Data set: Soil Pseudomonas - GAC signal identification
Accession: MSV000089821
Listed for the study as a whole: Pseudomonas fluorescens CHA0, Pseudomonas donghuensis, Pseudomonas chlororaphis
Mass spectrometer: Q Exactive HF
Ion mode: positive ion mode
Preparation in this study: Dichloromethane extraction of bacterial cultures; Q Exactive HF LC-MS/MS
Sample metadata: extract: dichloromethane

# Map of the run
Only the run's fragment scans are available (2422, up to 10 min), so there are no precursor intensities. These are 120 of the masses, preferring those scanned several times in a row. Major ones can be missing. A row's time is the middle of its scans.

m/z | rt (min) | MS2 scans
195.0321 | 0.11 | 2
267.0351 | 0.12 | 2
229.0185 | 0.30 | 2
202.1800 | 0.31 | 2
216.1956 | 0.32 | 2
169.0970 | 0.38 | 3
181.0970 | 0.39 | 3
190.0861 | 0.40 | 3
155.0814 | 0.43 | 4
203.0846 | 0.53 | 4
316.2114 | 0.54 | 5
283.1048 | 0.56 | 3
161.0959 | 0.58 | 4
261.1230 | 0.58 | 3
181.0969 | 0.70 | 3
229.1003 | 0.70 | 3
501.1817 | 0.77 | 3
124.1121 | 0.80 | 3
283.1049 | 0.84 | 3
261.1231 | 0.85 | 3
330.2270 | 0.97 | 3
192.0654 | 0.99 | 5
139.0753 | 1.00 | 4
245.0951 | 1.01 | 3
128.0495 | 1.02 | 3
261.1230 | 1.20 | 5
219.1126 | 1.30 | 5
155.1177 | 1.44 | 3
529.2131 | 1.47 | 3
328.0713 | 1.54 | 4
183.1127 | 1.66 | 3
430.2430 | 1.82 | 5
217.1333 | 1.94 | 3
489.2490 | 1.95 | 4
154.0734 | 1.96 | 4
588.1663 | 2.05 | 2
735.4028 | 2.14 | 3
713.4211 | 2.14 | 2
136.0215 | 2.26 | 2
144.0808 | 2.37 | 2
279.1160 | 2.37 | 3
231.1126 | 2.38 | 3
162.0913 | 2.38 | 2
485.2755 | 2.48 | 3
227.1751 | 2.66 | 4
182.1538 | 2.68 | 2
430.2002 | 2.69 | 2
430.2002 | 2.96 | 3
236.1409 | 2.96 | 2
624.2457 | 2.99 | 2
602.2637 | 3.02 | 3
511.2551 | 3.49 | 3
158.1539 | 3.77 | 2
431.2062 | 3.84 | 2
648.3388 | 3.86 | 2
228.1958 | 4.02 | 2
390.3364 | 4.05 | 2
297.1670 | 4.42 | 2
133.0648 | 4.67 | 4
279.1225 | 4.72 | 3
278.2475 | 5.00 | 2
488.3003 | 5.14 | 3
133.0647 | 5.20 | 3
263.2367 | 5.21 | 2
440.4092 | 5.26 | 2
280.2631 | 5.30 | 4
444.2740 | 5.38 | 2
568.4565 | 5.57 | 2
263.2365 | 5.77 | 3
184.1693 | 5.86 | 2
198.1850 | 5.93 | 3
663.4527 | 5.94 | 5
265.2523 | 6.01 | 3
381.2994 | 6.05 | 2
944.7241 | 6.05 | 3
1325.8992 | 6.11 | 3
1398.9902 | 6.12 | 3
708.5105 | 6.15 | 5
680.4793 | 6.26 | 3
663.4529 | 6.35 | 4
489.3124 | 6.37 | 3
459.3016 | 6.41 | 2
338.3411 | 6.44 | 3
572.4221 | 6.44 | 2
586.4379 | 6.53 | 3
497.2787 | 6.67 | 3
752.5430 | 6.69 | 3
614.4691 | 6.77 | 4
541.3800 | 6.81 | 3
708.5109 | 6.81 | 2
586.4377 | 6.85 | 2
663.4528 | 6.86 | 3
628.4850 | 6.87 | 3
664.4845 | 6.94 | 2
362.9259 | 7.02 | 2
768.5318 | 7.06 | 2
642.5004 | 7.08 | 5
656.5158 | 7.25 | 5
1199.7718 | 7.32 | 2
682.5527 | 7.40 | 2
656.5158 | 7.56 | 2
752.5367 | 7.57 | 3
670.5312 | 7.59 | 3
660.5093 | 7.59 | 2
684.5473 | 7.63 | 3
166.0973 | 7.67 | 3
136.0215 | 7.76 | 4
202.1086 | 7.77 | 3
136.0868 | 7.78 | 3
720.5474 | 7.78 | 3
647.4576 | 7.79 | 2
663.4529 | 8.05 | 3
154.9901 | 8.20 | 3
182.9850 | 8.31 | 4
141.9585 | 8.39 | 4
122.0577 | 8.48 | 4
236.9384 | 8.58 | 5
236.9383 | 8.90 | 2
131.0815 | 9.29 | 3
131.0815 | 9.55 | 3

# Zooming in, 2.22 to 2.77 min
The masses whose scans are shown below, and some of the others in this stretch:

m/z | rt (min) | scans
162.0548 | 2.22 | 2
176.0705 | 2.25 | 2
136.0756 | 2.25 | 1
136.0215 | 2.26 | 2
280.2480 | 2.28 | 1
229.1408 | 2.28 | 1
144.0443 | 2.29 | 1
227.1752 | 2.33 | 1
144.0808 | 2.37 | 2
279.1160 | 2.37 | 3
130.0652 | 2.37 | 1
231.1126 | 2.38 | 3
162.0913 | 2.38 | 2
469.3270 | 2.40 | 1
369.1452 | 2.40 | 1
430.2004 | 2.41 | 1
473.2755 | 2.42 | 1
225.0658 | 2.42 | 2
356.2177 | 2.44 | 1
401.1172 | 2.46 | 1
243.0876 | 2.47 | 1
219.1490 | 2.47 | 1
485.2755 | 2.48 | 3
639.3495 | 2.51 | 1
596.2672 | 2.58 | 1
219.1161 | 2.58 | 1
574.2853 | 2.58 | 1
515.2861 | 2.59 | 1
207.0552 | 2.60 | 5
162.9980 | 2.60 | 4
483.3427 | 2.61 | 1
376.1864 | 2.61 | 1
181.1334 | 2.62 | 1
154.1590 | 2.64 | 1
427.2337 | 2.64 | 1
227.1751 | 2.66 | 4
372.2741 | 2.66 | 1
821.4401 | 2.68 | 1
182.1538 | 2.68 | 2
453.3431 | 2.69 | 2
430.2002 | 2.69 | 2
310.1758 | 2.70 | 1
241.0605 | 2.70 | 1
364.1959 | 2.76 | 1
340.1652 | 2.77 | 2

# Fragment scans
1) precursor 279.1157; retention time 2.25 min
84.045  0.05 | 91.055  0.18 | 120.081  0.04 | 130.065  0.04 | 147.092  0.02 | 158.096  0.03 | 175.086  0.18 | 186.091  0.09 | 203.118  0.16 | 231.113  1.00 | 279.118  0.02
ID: C14H19N2O2S+; most likely C14H18N2O2S as [M+H]+. No structure assigned. Estimated probability 1.00. Class: Carboxylic acids and derivatives.
Fragment ions:
  84.045 C4H6NO+
  91.055 C7H7+
  120.081 C8H10N+
  175.086 C10H11N2O+
  186.091 C12H12NO+ loss of C2H7NOS
  203.118 C12H15N2O+ loss of C2H4OS
  231.113 C13H15N2O2+ loss of CH4S
  279.118 C14H19N2O2S+ precursor
Structure candidates for C14H18N2O2S [M+H]+, most likely first:
  3-benzyl-6-(2-methylsulfanylethyl)piperazine-2,5-dione, CSCCC1NC(=O)C(Cc2ccccc2)NC1=O (in silico): 0.21
  other: 0.79

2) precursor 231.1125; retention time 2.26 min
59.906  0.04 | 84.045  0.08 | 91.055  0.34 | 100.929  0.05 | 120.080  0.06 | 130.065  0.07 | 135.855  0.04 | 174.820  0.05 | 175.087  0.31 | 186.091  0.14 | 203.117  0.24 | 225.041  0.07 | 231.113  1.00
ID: Ion formula C13H15N2O2+; adduct and structure open. Estimated probability 0.99.
Fragment ions:
  84.045 C4H6NO+
  91.055 C7H7+
  120.080 C8H10N+
  130.065 C9H8N+
  175.087 C10H11N2O+ loss of C3H4O
  186.091 C12H12NO+ loss of CH3NO
  231.113 C13H15N2O2+ precursor
Structure candidates, most likely first:
  3-benzyl-6-(2-hydroxyethyl)piperazine-2,5-dione, O=C1NC(Cc2ccccc2)C(=O)NC1CCO as [M+H-H2O]+: 0.12
  O=C1NC2CCC(=O)N2C1Cc1ccccc1 as [M+H]+: 0.06
  other: 0.82

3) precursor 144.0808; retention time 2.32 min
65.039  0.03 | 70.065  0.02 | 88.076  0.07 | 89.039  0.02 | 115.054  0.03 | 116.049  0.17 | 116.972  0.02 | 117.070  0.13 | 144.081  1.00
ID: Ion formula C10H10N+; adduct and structure open. Estimated probability 1.00.
Fragment ions:
  65.039 C5H5+ loss of C5H5N
  89.039 C7H5+ loss of C3H5N
  115.054 C9H7+ loss of CH3N
  116.049 C8H6N+ loss of C2H4
  117.070 C9H9+ loss of HCN
  144.081 C10H10N+ precursor

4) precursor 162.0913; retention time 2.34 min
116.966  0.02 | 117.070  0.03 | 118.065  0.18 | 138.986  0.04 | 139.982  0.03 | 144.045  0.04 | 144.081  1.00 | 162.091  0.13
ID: C10H12NO+; most likely C10H11NO as [M+H]+. No structure assigned. Estimated probability 0.96. Class: Indoles and derivatives.
Fragment ions:
  118.065 C8H8N+ loss of C2H4O
  144.081 C10H10N+ loss of H2O
  162.091 C10H12NO+ precursor

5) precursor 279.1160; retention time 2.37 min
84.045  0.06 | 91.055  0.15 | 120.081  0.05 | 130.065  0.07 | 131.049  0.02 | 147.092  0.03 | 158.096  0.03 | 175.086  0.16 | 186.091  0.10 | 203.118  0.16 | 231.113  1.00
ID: C14H19N2O2S+; most likely C14H18N2O2S as [M+H]+. No structure assigned. Estimated probability 1.00. Class: Carboxylic acids and derivatives.
Fragment ions:
  84.045 C4H6NO+
  91.055 C7H7+
  120.081 C8H10N+
  130.065 C9H8N+
  175.086 C10H11N2O+
  186.091 C12H12NO+ loss of C2H7NOS
  203.118 C12H15N2O+ loss of C2H4OS
  231.113 C13H15N2O2+ loss of CH4S
Structure candidates for C14H18N2O2S [M+H]+, most likely first:
  3-benzyl-6-(2-methylsulfanylethyl)piperazine-2,5-dione, CSCCC1NC(=O)C(Cc2ccccc2)NC1=O (in silico): 0.21
  other: 0.79

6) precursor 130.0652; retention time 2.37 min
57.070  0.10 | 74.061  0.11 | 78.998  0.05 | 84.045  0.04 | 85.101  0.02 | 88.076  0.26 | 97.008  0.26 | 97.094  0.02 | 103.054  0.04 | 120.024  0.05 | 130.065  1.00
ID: Ion formula C9H8N+; adduct and structure open.

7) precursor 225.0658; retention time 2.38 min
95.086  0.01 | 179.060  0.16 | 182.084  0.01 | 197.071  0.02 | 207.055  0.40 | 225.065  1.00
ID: Likely phenazine-1-carboxylic acid, O=C(O)c1cccc2nc3ccccc3nc12 (C13H8N2O2, [M+H]+). Estimated probability 0.90. Class: Diazanaphthalenes.
Fragment ions:
  179.060 C12H7N2+ loss of CH2O2
  197.071 C12H9N2O+ loss of CO
  207.055 C13H7N2O+ loss of H2O
  225.065 C13H9N2O2+ precursor
Structure candidates for C13H8N2O2 [M+H]+, most likely first:
  phenazine-1-carboxylic acid, O=C(O)c1cccc2nc3ccccc3nc12: 0.90
  other: 0.10

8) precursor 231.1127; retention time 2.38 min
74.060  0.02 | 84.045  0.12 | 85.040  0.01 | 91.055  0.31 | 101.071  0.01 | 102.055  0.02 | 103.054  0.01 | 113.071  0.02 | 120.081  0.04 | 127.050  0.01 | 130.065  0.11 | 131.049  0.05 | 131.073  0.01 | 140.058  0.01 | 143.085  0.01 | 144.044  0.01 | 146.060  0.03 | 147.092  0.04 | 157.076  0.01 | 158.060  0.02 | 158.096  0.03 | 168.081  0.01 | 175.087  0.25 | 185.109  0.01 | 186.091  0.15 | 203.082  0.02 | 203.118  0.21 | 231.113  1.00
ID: Ion formula C13H15N2O2+; adduct and structure open. Estimated probability 0.99.
Fragment ions:
  74.060 C3H8NO+
  84.045 C4H6NO+
  91.055 C7H7+
  102.055 C4H8NO2+
  113.071 C5H9N2O+
  120.081 C8H10N+
  130.065 C9H8N+
  131.049 C9H7O+
  143.085 C11H11+ loss of C2H4N2O2
  146.060 C9H8NO+ loss of C4H7NO
  147.092 C9H11N2+ loss of C4H4O2
  158.060 C10H8NO+ loss of C3H7NO
  158.096 C11H12N+ loss of C2H3NO2
  175.087 C10H11N2O+ loss of C3H4O
  186.091 C12H12NO+ loss of CH3NO
  203.082 C11H11N2O2+ loss of C2H4
  203.118 C12H15N2O+ loss of CO
  231.113 C13H15N2O2+ precursor

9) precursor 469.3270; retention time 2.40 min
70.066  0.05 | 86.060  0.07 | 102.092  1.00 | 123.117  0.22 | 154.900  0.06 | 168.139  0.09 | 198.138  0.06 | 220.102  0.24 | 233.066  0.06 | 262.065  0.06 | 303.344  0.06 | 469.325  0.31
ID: Small ions: 168.139 C10H18NO+, 123.117 C9H15+, 102.092 C5H12NO+, 86.060 C4H8NO+. Tentative formulas, best first: C25H45N2O6+ 0.34.

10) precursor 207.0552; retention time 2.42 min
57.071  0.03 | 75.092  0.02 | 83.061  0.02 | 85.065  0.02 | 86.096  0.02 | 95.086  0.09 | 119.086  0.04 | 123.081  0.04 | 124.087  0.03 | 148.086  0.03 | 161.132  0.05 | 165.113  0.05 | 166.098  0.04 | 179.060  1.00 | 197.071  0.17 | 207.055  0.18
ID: Likely phenazine-1-carboxylic acid, O=C(O)c1cccc2nc3ccccc3nc12 (C13H8N2O2, [M+H-H2O]+). Estimated probability 0.81. Class: Diazanaphthalenes. This scan alone may not settle the call.
Fragment ions:
  179.060 C12H7N2+ loss of CO
  207.055 C13H7N2O+ precursor
Structure candidates for C13H8N2O2 [M+H-H2O]+, most likely first:
  phenazine-1-carboxylic acid, O=C(O)c1cccc2nc3ccccc3nc12: 0.81
  phenazin-1-yl formate, O=COc1cccc2nc3ccccc3nc12: 0.07
  other: 0.12

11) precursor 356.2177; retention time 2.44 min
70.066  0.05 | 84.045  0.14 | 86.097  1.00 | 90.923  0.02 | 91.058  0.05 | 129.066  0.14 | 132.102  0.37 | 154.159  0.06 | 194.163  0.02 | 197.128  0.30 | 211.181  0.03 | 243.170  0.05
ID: Ion formula C17H30N3O5+; adduct and structure open. Estimated probability 1.00.
Fragment ions:
  70.066 C4H8N+
  84.045 C4H6NO+
  86.097 C5H12N+
  129.066 C5H9N2O2+
  132.102 C6H14NO2+
  154.159 C10H20N+
  197.128 C10H17N2O2+
  243.170 C12H23N2O3+

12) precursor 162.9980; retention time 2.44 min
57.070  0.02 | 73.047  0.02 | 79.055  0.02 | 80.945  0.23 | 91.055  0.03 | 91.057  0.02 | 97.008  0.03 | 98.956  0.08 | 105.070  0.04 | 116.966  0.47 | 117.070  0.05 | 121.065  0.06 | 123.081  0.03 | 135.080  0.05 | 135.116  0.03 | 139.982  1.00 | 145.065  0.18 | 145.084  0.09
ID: Likely inorganic or metal-containing ion. Estimated probability 0.80.

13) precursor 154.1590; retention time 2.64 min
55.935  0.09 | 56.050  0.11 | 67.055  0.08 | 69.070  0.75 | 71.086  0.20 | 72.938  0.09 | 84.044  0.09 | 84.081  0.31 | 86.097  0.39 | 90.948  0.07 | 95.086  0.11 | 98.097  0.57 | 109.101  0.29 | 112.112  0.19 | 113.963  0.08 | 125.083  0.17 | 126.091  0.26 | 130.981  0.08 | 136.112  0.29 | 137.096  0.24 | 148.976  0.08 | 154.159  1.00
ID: Ion formula C10H20N+; adduct and structure open. Estimated probability 0.99.
Fragment ions:
  56.050 C3H6N+ loss of C7H14
  67.055 C5H7+ loss of C5H13N
  69.070 C5H9+ loss of C5H11N
  71.086 C5H11+ loss of C5H9N
  84.081 C5H10N+ loss of C5H10
  86.097 C5H12N+ loss of C5H8
  95.086 C7H11+ loss of C3H9N
  98.097 C6H12N+ loss of C4H8
  109.101 C8H13+ loss of C2H7N
  112.112 C7H14N+ loss of C3H6
  154.159 C10H20N+ precursor

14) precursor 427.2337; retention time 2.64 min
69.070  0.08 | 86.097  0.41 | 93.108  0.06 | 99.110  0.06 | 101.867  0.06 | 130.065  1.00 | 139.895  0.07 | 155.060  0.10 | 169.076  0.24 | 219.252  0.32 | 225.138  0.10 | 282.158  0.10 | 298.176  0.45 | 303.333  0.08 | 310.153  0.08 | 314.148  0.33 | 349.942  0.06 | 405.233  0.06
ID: Ion formula probably C23H31N4O4+. Estimated probability 0.51.
Fragment ions:
  69.070 C5H9+
  86.097 C5H12N+
  130.065 C9H8N+
  155.060 C10H7N2+
  169.076 C11H9N2+
  225.138 C15H17N2+
  298.176 C14H24N3O4+

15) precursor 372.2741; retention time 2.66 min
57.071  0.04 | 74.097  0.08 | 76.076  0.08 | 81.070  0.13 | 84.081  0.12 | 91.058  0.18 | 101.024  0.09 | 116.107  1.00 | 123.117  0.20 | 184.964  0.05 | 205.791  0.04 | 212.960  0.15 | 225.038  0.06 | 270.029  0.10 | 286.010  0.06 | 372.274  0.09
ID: C20H38NO5+; most likely C20H37NO5 as [M+H]+. No structure assigned. Estimated probability 0.83. Class: Fatty Acyls.
Fragment ions:
  57.071 C4H9+
  74.097 C4H12N+
  76.076 C3H10NO+
  81.070 C6H9+
  84.081 C5H10N+
  101.024 C4H5O3+
  116.107 C6H14NO+
  123.117 C9H15+
  372.274 C20H38NO5+ precursor
Structure candidates for C20H37NO5 [M+H]+, most likely first:
  CCOC(=O)CCCCC(=O)OC1CC(C)(C)N(CCOC)C(C)(C)C1 (in silico): 0.13
  other: 0.87

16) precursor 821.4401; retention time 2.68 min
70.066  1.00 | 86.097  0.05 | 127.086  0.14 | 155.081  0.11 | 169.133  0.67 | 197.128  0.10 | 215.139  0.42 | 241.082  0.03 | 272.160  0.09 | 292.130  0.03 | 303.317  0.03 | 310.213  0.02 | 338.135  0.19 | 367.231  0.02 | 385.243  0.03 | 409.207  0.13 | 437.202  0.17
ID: C38H61N8O12+; most likely C38H60N8O12 as [M+H]+. No structure assigned. Estimated probability 0.97. Class: Polypeptides.
Fragment ions:
  70.066 C4H8N+
  86.097 C5H12N+
  127.086 C6H11N2O+
  155.081 C7H11N2O2+
  169.133 C9H17N2O+
  197.128 C10H17N2O2+
  215.139 C10H19N2O3+
  338.135 C15H20N3O6+
  409.207 C18H33O10+
Structure candidates for C38H60N8O12 [M+H]+, most likely first:
  CC(C)CC(NC(=O)C(NC(=O)C1CCCN1C(=O)C(CCC(=O)O)NC(=O)C1CCC(=O)N1)C(C)C)C(=O)NCC(=O)N1CCCC1C(=O)NC(C(=O)O)C(C)C (in silico): 0.19
  other: 0.81

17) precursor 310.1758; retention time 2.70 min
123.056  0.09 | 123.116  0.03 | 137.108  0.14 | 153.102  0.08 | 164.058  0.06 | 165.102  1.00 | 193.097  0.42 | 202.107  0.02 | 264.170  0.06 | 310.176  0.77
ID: C15H24N3O4+; most likely C15H23N3O4 as [M+H]+. No structure assigned. Estimated probability 0.85. Class: Carboxylic acids and derivatives.
Fragment ions:
  123.056 C6H7N2O+
  137.108 C8H13N2+
  153.102 C8H13N2O+
  165.102 C9H13N2O+
  193.097 C10H13N2O2+
  310.176 C15H24N3O4+ precursor

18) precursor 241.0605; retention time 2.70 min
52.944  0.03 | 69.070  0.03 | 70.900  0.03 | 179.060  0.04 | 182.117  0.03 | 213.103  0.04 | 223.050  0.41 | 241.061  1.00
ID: C13H9N2O3+; most likely C13H8N2O3 as [M+H]+. No structure assigned. Estimated probability 0.83.
Fragment ions:
  179.060 C12H7N2+ loss of CH2O3
  223.050 C13H7N2O2+ loss of H2O
  241.061 C13H9N2O3+ precursor
Structure candidates for C13H8N2O3 [M+H]+, most likely first:
  2-Hydroxyphenanzine-1-Carboxylic acid, O=C(O)c1c(O)ccc2nc3ccccc3nc12: 0.17
  6-hydroxyphenazine-1-carboxylic acid, O=C(O)c1cccc2nc3c(O)cccc3nc12: 0.09
  other: 0.74

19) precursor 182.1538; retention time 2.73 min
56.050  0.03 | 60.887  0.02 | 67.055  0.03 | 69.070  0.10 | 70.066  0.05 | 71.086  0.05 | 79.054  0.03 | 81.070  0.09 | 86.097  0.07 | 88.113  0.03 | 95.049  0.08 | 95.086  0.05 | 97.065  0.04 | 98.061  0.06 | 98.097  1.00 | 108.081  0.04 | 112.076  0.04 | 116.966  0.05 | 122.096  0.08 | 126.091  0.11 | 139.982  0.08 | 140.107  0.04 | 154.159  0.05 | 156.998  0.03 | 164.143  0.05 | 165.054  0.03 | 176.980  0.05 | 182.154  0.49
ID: Ion formula C11H20NO+; adduct and structure open. Possibly formed in the source. Estimated probability 0.97.
Fragment ions:
  69.070 C5H9+
  70.066 C4H8N+
  71.086 C5H11+
  81.070 C6H9+
  86.097 C5H12N+ loss of C6H8O
  95.049 C6H7O+ loss of C5H13N
  95.086 C7H11+ loss of C4H9NO
  98.061 C5H8NO+ loss of C6H12
  98.097 C6H12N+ loss of C5H8O
  122.096 C8H12N+ loss of C3H8O
  126.091 C7H12NO+ loss of C4H8
  140.107 C8H14NO+ loss of C3H6
  154.159 C10H20N+ loss of CO
  164.143 C11H18N+ loss of H2O
  182.154 C11H20NO+ precursor

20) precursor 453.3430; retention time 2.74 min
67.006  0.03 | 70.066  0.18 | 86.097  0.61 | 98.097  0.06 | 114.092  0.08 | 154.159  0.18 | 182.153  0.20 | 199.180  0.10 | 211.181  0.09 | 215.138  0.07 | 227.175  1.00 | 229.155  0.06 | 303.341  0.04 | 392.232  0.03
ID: Ion formula C24H45N4O4+; adduct and structure open. Estimated probability 0.99. Class: Carboxylic acids and derivatives.
Fragment ions:
  70.066 C4H8N+
  86.097 C5H12N+
  98.097 C6H12N+
  114.092 C6H12NO+
  154.159 C10H20N+
  199.180 C11H23N2O+
  211.181 C12H23N2O+
  215.138 C10H19N2O3+
  227.175 C12H23N2O2+
  229.155 C11H21N2O3+

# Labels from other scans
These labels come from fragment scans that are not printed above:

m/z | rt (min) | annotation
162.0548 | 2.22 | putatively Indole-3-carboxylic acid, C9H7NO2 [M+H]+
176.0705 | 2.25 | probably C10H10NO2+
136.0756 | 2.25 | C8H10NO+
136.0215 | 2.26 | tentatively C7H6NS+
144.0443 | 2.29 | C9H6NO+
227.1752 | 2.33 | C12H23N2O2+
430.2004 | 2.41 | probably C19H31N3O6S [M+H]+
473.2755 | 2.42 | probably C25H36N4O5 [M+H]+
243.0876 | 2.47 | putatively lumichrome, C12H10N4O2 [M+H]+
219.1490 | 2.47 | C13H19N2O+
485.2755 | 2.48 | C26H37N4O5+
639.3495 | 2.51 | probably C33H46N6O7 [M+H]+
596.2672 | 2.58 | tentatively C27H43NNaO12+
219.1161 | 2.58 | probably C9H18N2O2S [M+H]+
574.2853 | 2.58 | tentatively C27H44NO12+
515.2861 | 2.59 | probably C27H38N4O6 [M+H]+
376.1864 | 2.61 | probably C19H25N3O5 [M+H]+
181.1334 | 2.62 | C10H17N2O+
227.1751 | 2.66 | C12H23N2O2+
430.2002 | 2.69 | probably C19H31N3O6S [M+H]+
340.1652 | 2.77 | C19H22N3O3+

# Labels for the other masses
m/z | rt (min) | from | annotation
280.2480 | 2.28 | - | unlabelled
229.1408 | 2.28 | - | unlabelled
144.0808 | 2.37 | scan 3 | C10H10N+
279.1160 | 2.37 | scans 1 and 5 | probably C14H18N2O2S [M+H]+
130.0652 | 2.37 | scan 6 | probably C9H8N+
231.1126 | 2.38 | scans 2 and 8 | C13H15N2O2+
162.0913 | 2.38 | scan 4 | probably C10H11NO [M+H]+
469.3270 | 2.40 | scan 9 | unlabelled
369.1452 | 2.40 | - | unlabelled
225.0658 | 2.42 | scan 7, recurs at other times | likely phenazine-1-carboxylic acid, C13H8N2O2 [M+H]+ (perhaps background, or a peak's tail)
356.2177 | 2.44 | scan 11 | C17H30N3O5+
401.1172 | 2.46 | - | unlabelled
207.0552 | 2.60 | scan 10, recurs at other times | likely phenazine-1-carboxylic acid, C13H8N2O2 [M+H-H2O]+ (perhaps background, or a peak's tail)
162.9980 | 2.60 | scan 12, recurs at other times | probably an inorganic or metal-containing ion (perhaps background, or a peak's tail)
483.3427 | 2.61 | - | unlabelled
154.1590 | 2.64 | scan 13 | C10H20N+
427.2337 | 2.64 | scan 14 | tentatively C23H31N4O4+
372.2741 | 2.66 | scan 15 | probably C20H37NO5 [M+H]+
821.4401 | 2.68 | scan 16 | probably C38H60N8O12 [M+H]+
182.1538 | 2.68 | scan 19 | C11H20NO+
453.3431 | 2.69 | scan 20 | C24H45N4O4+
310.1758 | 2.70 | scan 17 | probably C15H23N3O4 [M+H]+
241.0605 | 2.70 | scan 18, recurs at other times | probably C13H8N2O3 [M+H]+ (perhaps background, or a peak's tail)
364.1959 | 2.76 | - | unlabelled